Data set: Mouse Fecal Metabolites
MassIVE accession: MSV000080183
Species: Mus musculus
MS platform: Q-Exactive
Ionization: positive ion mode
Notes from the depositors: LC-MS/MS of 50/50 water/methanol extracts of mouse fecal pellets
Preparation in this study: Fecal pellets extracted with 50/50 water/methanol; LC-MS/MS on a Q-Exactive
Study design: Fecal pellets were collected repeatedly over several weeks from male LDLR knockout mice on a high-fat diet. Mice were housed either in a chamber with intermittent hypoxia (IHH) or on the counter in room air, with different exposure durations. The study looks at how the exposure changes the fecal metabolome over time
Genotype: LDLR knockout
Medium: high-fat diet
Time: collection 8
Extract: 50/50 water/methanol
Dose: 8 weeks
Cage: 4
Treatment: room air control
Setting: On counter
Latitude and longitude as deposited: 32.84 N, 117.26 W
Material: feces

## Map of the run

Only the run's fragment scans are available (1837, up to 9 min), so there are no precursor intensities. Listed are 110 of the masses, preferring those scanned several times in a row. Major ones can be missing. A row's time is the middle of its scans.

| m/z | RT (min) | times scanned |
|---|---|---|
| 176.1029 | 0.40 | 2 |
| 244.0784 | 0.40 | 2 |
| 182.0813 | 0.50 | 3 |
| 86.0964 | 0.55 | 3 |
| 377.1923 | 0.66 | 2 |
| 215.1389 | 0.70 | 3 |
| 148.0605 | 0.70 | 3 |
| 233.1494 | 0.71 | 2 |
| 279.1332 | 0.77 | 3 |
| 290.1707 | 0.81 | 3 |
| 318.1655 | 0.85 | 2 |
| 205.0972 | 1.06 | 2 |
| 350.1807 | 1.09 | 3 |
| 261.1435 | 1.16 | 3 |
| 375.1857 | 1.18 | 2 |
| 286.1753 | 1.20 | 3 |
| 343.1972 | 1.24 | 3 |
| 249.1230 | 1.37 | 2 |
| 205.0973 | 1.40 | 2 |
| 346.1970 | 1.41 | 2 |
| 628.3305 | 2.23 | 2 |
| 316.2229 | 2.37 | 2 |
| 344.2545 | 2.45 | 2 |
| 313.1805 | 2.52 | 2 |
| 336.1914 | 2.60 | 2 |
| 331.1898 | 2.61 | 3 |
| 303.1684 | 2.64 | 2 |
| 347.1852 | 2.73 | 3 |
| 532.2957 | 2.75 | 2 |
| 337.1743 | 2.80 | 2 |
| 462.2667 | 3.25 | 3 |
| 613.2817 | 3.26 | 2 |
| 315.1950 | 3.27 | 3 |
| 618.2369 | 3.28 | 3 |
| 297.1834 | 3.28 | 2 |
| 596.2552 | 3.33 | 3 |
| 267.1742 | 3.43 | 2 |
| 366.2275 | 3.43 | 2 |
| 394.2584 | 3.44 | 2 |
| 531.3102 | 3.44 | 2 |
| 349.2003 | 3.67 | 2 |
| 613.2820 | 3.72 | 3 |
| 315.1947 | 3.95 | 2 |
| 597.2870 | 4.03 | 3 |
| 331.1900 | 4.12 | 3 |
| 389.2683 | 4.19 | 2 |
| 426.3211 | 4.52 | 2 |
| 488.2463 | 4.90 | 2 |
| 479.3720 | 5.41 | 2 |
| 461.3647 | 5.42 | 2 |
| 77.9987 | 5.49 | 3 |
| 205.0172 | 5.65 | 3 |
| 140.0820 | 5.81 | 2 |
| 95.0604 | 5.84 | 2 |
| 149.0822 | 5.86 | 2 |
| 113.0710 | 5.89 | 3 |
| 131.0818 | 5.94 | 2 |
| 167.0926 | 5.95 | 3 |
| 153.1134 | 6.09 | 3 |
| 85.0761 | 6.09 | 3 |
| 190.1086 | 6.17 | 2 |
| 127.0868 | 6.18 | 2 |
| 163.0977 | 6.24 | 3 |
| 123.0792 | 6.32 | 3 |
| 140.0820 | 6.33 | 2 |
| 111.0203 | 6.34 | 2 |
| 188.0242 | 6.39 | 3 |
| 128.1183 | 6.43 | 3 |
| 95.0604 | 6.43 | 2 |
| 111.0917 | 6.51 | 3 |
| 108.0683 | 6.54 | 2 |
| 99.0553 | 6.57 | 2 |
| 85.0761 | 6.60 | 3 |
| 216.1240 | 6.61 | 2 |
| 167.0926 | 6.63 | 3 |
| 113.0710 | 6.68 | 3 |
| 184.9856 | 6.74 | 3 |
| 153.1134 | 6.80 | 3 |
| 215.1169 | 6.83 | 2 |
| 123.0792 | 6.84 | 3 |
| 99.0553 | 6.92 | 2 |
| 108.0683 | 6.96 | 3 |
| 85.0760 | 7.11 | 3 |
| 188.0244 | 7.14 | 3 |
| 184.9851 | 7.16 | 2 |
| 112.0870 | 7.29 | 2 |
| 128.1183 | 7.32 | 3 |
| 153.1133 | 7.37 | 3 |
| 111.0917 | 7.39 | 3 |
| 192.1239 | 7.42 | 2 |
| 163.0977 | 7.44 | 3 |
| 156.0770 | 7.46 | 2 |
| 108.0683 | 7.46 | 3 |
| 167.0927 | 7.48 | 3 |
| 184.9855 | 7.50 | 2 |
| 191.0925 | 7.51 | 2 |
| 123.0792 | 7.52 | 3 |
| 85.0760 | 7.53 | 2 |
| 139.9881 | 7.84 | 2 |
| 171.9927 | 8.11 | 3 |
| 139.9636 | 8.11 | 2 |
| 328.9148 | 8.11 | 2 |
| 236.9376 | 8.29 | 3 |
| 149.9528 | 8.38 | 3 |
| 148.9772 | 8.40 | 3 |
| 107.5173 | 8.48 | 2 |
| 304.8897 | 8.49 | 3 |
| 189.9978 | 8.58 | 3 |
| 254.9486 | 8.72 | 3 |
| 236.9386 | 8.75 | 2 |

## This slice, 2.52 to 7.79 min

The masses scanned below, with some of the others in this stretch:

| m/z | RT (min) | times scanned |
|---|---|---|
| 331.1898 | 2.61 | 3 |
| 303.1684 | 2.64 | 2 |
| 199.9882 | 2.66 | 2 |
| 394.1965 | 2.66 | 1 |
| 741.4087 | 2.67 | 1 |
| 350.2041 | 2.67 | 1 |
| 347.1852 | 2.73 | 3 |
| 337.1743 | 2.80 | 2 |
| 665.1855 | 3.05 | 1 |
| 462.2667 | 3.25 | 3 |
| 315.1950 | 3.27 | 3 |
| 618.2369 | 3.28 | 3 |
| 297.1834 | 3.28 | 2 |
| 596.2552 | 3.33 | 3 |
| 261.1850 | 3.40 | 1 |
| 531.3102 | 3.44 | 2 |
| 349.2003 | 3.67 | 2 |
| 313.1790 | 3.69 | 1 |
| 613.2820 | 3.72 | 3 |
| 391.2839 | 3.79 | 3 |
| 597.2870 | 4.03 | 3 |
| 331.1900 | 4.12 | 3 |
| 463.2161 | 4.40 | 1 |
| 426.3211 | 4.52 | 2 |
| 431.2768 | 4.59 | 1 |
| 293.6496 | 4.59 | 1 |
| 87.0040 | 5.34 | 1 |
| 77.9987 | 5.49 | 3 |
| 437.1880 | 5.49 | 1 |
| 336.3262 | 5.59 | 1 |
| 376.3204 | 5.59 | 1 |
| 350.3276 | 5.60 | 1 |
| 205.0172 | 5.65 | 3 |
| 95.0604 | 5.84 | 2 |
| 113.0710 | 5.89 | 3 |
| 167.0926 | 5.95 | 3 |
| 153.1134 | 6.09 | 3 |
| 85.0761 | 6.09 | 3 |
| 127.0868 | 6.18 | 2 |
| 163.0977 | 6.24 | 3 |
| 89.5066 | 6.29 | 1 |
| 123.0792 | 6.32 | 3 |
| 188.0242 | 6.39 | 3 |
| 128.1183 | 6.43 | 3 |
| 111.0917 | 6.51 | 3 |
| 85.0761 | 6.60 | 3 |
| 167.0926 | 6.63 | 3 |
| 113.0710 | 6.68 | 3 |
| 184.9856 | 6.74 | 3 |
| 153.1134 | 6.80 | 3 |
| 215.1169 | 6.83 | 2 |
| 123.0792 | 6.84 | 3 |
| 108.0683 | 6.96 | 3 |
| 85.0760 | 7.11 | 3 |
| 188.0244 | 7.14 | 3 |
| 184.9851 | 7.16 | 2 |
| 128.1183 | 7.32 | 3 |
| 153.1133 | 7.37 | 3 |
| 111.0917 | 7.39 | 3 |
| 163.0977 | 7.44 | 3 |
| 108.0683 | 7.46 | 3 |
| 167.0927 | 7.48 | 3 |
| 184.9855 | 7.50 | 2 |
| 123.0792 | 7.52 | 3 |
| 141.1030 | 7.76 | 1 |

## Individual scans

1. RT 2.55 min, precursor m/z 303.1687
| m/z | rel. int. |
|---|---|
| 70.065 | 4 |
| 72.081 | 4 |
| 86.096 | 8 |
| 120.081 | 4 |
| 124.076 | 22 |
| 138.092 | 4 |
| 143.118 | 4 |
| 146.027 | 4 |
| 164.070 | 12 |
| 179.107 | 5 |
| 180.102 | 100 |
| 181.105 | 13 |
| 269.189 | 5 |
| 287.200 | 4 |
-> Best ion formula, uncertain: C17H23N2O3+. Confidence 0.53.
Assigned peaks:
- 70.065 C4H8N+
- 86.096 C5H12N+
- 124.076 C7H10NO+
- 164.070 C9H10NO2+
- 179.107 C11H15O2+
- 180.102 C10H14NO2+

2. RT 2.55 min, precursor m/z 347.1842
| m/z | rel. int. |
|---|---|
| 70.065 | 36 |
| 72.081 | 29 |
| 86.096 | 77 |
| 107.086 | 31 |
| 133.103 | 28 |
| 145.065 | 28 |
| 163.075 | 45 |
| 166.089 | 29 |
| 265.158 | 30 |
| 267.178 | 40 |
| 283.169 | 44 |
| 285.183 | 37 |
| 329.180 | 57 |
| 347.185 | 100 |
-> Losses from the precursor: CH2O2 + H2O to 283.169. Fragments with one fitting formula: 107.086 C8H11+, 86.096 C5H12N+, 72.081 C4H10N+, 70.065 C4H8N+. No formula scored well. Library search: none.

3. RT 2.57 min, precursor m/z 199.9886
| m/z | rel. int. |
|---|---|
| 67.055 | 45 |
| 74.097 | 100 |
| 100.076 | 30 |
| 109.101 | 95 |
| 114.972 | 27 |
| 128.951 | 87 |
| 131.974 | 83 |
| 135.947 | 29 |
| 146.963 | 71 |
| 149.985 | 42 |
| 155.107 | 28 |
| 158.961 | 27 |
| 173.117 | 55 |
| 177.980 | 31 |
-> Likely inorganic or metal-containing ion. Confidence 0.80.

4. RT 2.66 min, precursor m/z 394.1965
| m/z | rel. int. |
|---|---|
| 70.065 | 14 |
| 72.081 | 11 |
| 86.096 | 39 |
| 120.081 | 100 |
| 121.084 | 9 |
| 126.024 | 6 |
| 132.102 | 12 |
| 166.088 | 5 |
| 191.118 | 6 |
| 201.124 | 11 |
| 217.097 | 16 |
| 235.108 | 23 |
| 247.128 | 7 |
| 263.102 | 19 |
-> Likely formula C19H27N3O6 ([M+H]+, ion C19H28N3O6+). Confidence 0.97.
Ranked candidates for C19H27N3O6 [M+H]+:
- Phe-Asp-Ile, CCC(C)C(NC(=O)C(CC(=O)O)NC(=O)C(N)Cc1ccccc1)C(=O)O (0.19)
- Phe-Asp-Leu, CC(C)CC(NC(=O)C(CC(=O)O)NC(=O)C(N)Cc1ccccc1)C(=O)O (0.13)
- something else (0.68)
Assigned peaks:
- 70.065 C4H8N+
- 72.081 C4H10N+
- 86.096 C5H12N+
- 120.081 C8H10N+
- 132.102 C6H14NO2+
- 191.118 C11H15N2O+
- 201.124 C9H17N2O3+
- 217.097 C12H13N2O2+
- 235.108 C12H15N2O3+
- 247.128 C10H19N2O5+
- 263.102 C13H15N2O4+

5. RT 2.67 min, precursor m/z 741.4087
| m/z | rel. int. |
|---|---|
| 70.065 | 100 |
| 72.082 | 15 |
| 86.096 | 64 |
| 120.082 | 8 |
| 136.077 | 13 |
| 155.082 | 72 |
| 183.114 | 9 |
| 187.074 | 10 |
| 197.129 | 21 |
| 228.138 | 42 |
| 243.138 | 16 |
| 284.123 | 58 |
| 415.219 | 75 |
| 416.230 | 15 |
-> Fragments with one fitting formula: 120.082 C8H10N+, 86.096 C5H12N+, 72.082 C4H10N+, 70.065 C4H8N+. No formula scored well. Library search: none.

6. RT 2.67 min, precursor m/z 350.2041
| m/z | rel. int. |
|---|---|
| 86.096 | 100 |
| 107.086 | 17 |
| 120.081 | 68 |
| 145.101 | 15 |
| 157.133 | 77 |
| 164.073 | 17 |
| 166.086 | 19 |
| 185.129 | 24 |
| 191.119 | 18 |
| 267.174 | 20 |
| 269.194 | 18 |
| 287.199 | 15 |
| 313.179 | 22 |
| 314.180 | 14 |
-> Fragments with one fitting formula: 145.101 C11H13+, 120.081 C8H10N+, 107.086 C8H11+, 86.096 C5H12N+. No formula scored well. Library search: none.

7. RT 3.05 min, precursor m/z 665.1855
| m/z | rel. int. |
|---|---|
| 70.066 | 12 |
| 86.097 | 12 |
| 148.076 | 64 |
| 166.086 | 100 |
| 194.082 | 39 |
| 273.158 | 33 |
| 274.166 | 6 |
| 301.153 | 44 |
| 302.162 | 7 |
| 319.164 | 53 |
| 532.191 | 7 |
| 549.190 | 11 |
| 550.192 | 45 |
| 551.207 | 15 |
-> Fragments with one fitting formula: 86.097 C5H12N+, 70.066 C4H8N+. No formula scored well. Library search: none.

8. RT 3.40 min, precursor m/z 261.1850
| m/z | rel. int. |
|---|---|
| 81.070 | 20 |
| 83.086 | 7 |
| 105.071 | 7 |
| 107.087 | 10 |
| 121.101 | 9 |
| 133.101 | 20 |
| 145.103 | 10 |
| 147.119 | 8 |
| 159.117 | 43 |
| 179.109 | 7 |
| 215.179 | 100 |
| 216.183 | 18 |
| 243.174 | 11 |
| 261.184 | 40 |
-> Likely formula C17H24O2 ([M+H]+, ion C17H25O2+). Confidence 0.71.
Assigned peaks:
- 81.070 C6H9+
- 83.086 C6H11+
- 105.071 C8H9+
- 121.101 C9H13+
- 133.101 C10H13+
- 159.117 C12H15+
- 215.179 C16H23+
- 243.174 C17H23O+
- 261.184 precursor

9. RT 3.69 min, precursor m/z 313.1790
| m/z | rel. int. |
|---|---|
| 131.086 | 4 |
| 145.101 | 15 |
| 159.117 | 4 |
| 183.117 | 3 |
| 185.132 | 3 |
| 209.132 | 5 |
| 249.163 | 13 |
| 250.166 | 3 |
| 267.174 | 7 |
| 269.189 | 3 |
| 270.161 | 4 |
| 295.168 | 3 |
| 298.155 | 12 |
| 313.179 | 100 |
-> The ion is C20H25O3+. Confidence 1.00.
Assigned peaks:
- 131.086 C10H11+
- 145.101 C11H13+
- 159.117 C12H15+
- 183.117 C14H15+
- 185.132 C14H17+
- 209.132 C16H17+
- 249.163 C19H21+
- 267.174 C19H23O+
- 269.189 C19H25O+
- 270.161 C18H22O2+•
- 295.168 C20H23O2+
- 298.155 C19H22O3+•
- 313.179 precursor

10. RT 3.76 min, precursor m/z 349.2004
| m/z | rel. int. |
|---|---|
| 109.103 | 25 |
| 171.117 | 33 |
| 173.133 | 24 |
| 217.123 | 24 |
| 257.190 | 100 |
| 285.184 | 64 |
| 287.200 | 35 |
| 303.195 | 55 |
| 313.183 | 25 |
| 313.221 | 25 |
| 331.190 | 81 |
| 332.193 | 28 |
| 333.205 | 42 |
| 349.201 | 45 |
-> Likely formula C20H28O5 ([M+H]+, ion C20H29O5+). Confidence 0.78.
Assigned peaks:
- 171.117 C13H15+
- 173.133 C13H17+
- 217.123 C14H17O2+
- 257.190 C18H25O+
- 285.184 C19H25O2+
- 287.200 C19H27O2+
- 303.195 C19H27O3+
- 331.190 C20H27O4+
- 349.201 precursor

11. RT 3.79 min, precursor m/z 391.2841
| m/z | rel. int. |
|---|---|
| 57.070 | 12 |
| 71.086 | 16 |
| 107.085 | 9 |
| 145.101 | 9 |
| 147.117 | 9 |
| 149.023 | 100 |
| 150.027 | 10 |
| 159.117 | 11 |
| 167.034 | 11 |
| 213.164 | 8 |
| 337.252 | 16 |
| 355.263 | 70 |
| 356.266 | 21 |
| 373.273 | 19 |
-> The ion is C24H39O4+. Confidence 1.00. Likely class: Steroids and steroid derivatives.
Assigned peaks:
- 57.070 C4H9+
- 71.086 C5H11+
- 107.085 C8H11+
- 145.101 C11H13+
- 147.117 C11H15+
- 149.023 C8H5O3+
- 159.117 C12H15+
- 167.034 C8H7O4+
- 213.164 C16H21+
- 337.252 C24H33O+
- 355.263 C24H35O2+
- 373.273 C24H37O3+

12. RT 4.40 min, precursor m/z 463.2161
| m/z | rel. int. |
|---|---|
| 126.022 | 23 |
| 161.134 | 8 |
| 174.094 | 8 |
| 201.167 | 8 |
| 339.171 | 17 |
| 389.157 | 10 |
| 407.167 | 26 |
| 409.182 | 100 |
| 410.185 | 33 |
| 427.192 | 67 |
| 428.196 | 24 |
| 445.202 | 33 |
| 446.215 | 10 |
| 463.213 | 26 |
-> Candidate ion formulas, none certain: C26H28FN4O3+, score 0.25; C23H29F2N4O4+, score 0.11. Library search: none.

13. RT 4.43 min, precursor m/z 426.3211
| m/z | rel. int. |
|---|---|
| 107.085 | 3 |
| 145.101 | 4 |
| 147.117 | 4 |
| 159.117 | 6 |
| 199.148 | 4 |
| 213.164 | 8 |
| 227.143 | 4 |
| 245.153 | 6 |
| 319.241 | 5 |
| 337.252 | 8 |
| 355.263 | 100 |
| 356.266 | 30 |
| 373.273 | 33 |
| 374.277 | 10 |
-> cholic acid, C24H40O5, [M+NH4]+, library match (level 2). SMILES CC(CCC(=O)O)C1CCC2C3C(O)CC4CC(O)CCC4(C)C3CC(O)C12C.
Assigned peaks:
- 107.085 C8H11+
- 145.101 C11H13+
- 147.117 C11H15+
- 159.117 C12H15+
- 199.148 C15H19+
- 213.164 C16H21+
- 227.143 C16H19O+
- 337.252 C24H33O+
- 355.263 C24H35O2+
- 373.273 C24H37O3+

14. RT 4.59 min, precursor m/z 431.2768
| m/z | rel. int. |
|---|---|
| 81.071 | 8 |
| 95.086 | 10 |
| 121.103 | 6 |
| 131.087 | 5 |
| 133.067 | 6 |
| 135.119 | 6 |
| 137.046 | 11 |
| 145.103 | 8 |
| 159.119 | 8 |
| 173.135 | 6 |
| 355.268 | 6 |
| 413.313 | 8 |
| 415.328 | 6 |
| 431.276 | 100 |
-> Comes out with scan 13, and together they fit one molecule, C24H40O5, as [M+NH4]+ there and [M+Na]+ here. The ion is then C24H40NaO5+.

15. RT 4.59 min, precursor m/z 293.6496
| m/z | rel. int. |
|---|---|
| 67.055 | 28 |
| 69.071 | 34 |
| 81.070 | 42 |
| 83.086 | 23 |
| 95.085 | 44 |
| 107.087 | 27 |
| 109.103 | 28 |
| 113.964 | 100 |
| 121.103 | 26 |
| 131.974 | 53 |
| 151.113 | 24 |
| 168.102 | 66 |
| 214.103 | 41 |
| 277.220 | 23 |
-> Fragments with one fitting formula: 83.086 C6H11+, 81.070 C6H9+, 69.071 C5H9+, 67.055 C5H7+. No formula scored well. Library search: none.

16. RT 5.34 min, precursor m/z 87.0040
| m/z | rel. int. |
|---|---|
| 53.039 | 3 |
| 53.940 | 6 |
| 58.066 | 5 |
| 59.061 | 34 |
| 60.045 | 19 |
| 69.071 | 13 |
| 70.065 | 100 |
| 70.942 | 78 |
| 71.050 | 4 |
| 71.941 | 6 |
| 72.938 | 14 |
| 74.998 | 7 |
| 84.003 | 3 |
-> No formula scored well. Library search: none.

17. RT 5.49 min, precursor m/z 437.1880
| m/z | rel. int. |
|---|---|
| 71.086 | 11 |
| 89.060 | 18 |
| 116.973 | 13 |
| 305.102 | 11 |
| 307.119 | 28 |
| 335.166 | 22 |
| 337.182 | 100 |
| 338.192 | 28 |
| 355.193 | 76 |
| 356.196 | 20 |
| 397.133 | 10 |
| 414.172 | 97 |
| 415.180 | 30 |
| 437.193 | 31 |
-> Fragments with one fitting formula: 89.060 C4H9O2+, 71.086 C5H11+. No formula scored well. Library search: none.

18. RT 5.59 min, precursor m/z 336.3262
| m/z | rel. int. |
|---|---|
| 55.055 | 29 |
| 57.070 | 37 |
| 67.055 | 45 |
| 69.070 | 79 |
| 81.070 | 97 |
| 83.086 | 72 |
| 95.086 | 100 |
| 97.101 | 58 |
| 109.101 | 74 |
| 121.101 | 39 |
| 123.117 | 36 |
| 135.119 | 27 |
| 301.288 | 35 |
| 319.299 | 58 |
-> A weak lead: FA 22:2 amide, C22H41NO, [M+H]+. Confidence 0.61.
Assigned peaks:
- 55.055 C4H7+
- 57.070 C4H9+
- 67.055 C5H7+
- 69.070 C5H9+
- 81.070 C6H9+
- 83.086 C6H11+
- 95.086 C7H11+
- 97.101 C7H13+
- 109.101 C8H13+
- 121.101 C9H13+
- 123.117 C9H15+
- 301.288 C22H37+
- 319.299 C22H39O+

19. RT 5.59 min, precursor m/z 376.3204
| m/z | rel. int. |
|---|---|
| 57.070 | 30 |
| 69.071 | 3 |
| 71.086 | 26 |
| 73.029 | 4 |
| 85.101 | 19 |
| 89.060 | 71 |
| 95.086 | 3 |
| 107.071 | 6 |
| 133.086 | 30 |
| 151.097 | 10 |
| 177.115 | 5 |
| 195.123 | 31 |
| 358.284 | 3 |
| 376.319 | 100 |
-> Best ion formula, uncertain: C24H42NO2+. This ion alone may not settle the call. Confidence 0.59.
Assigned peaks:
- 57.070 C4H9+
- 69.071 C5H9+
- 71.086 C5H11+
- 73.029 C3H5O2+
- 85.101 C6H13+
- 95.086 C7H11+
- 376.319 precursor

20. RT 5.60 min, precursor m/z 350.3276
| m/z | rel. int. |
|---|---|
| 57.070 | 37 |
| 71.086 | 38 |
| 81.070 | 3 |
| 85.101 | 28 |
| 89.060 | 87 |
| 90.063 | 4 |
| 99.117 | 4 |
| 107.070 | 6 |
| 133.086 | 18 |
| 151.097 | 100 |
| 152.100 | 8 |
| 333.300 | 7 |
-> [M+NH4]+ of C19H40O4; a weak lead is 2-[2-(2-tridecoxyethoxy)ethoxy]ethanol, CCCCCCCCCCCCCOCCOCCOCCO or something close to it. Confidence 0.59.
Assigned peaks:
- 57.070 C4H9+
- 71.086 C5H11+
- 85.101 C6H13+
- 107.070 C4H11O3+
- 151.097 C6H15O4+
- 333.300 C19H41O4+

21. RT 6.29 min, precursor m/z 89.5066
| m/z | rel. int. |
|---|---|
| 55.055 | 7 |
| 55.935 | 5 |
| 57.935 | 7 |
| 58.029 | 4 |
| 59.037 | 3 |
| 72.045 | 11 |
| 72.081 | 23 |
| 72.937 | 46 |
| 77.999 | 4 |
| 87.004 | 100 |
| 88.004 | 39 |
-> No formula scored well. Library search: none.

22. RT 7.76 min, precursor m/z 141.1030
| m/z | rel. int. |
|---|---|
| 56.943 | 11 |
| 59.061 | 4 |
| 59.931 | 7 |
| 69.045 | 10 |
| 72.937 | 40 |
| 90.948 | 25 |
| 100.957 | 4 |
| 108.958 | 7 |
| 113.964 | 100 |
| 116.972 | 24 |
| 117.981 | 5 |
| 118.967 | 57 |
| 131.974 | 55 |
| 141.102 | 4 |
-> Best ion formula, uncertain: C7H13N2O+. Some main peaks are unassigned, so the spectrum may be mixed.

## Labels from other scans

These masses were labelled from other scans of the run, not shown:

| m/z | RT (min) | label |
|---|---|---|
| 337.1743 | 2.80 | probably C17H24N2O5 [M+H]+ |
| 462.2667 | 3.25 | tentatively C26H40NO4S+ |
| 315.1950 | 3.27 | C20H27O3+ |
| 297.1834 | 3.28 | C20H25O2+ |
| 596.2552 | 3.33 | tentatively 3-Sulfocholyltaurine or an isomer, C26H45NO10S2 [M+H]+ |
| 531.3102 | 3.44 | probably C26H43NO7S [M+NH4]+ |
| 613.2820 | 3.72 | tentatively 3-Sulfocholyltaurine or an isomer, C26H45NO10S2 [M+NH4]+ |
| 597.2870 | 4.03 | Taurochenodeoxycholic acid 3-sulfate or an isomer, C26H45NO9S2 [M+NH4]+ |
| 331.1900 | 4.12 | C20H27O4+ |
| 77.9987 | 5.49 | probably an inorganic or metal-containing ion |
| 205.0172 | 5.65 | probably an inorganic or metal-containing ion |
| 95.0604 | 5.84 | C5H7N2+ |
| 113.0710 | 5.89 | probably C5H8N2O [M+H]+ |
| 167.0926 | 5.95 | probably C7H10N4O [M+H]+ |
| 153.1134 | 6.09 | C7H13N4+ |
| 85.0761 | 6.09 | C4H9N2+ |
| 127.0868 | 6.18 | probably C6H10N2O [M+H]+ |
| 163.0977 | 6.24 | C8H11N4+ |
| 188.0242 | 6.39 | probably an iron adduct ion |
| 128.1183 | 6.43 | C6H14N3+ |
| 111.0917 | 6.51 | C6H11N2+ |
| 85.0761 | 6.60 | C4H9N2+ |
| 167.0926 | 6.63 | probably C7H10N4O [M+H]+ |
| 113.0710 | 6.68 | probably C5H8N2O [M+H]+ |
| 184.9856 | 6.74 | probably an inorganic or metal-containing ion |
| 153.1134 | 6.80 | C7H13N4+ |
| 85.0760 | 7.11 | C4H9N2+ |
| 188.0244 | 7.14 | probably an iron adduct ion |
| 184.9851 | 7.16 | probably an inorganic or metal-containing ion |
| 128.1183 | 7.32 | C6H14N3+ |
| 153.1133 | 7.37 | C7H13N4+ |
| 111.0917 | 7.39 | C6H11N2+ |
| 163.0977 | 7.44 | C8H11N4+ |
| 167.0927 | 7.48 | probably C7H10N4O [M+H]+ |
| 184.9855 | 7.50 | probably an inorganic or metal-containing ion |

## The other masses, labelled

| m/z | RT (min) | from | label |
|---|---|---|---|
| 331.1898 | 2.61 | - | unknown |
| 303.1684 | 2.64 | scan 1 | tentatively C17H23N2O3+ |
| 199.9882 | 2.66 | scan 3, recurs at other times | probably an inorganic or metal-containing ion (perhaps background, or a peak's tail) |
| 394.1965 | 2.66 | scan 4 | probably C19H27N3O6 [M+H]+ |
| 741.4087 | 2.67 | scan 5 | unknown |
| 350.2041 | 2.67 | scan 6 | unknown |
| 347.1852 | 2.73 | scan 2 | unknown |
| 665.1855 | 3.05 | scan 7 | unknown |
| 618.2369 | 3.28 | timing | probably [M+Na]+ of the molecule that gives 596.2552 (tentatively 3-Sulfocholyltaurine or an isomer) |
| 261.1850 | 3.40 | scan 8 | probably C17H24O2 [M+H]+ |
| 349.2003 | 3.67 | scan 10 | probably C20H28O5 [M+H]+ |
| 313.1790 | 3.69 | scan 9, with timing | probably [M+H-2H2O]+ of the molecule that gives 349.2003 (C20H28O5) |
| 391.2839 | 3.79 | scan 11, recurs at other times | C24H39O4+ (perhaps background, or a peak's tail) |
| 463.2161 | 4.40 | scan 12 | unknown |
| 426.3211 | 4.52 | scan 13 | putatively cholic acid, C24H40O5 [M+NH4]+ |
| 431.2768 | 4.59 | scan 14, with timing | probably [M+Na]+ of the molecule that gives 426.3211 (putatively cholic acid) |
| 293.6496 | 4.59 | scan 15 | unknown |
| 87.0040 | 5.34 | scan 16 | unknown |
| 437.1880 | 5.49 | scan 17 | unknown |
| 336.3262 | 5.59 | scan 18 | tentatively FA 22:2 amide, C22H41NO [M+H]+, usually a lab contaminant |
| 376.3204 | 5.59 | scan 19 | tentatively C24H42NO2+ |
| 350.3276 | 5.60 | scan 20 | tentatively 2-[2-(2-tridecoxyethoxy)ethoxy]ethanol or an isomer, C19H40O4 [M+NH4]+, usually a lab contaminant |
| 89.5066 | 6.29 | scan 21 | unknown |
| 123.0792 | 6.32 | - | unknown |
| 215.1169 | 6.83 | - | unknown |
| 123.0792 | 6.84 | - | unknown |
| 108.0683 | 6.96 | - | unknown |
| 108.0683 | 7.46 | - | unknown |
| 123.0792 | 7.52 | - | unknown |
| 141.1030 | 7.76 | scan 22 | tentatively C7H13N2O+ (the spectrum may be mixed) |

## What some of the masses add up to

- At 3.33 min, 2 masses probably come from one molecule, tentatively 3-Sulfocholyltaurine or an isomer (C26H45NO10S2): 596.2552 [M+H]+ and 618.2369 [M+Na]+.
- At 3.67 min, 2 masses probably come from one molecule, C20H28O5: 349.2003 [M+H]+ and 313.1790 [M+H-2H2O]+.
- At 4.52 min, 2 masses probably come from one molecule, putatively cholic acid (C24H40O5): 426.3211 [M+NH4]+ and 431.2768 [M+Na]+.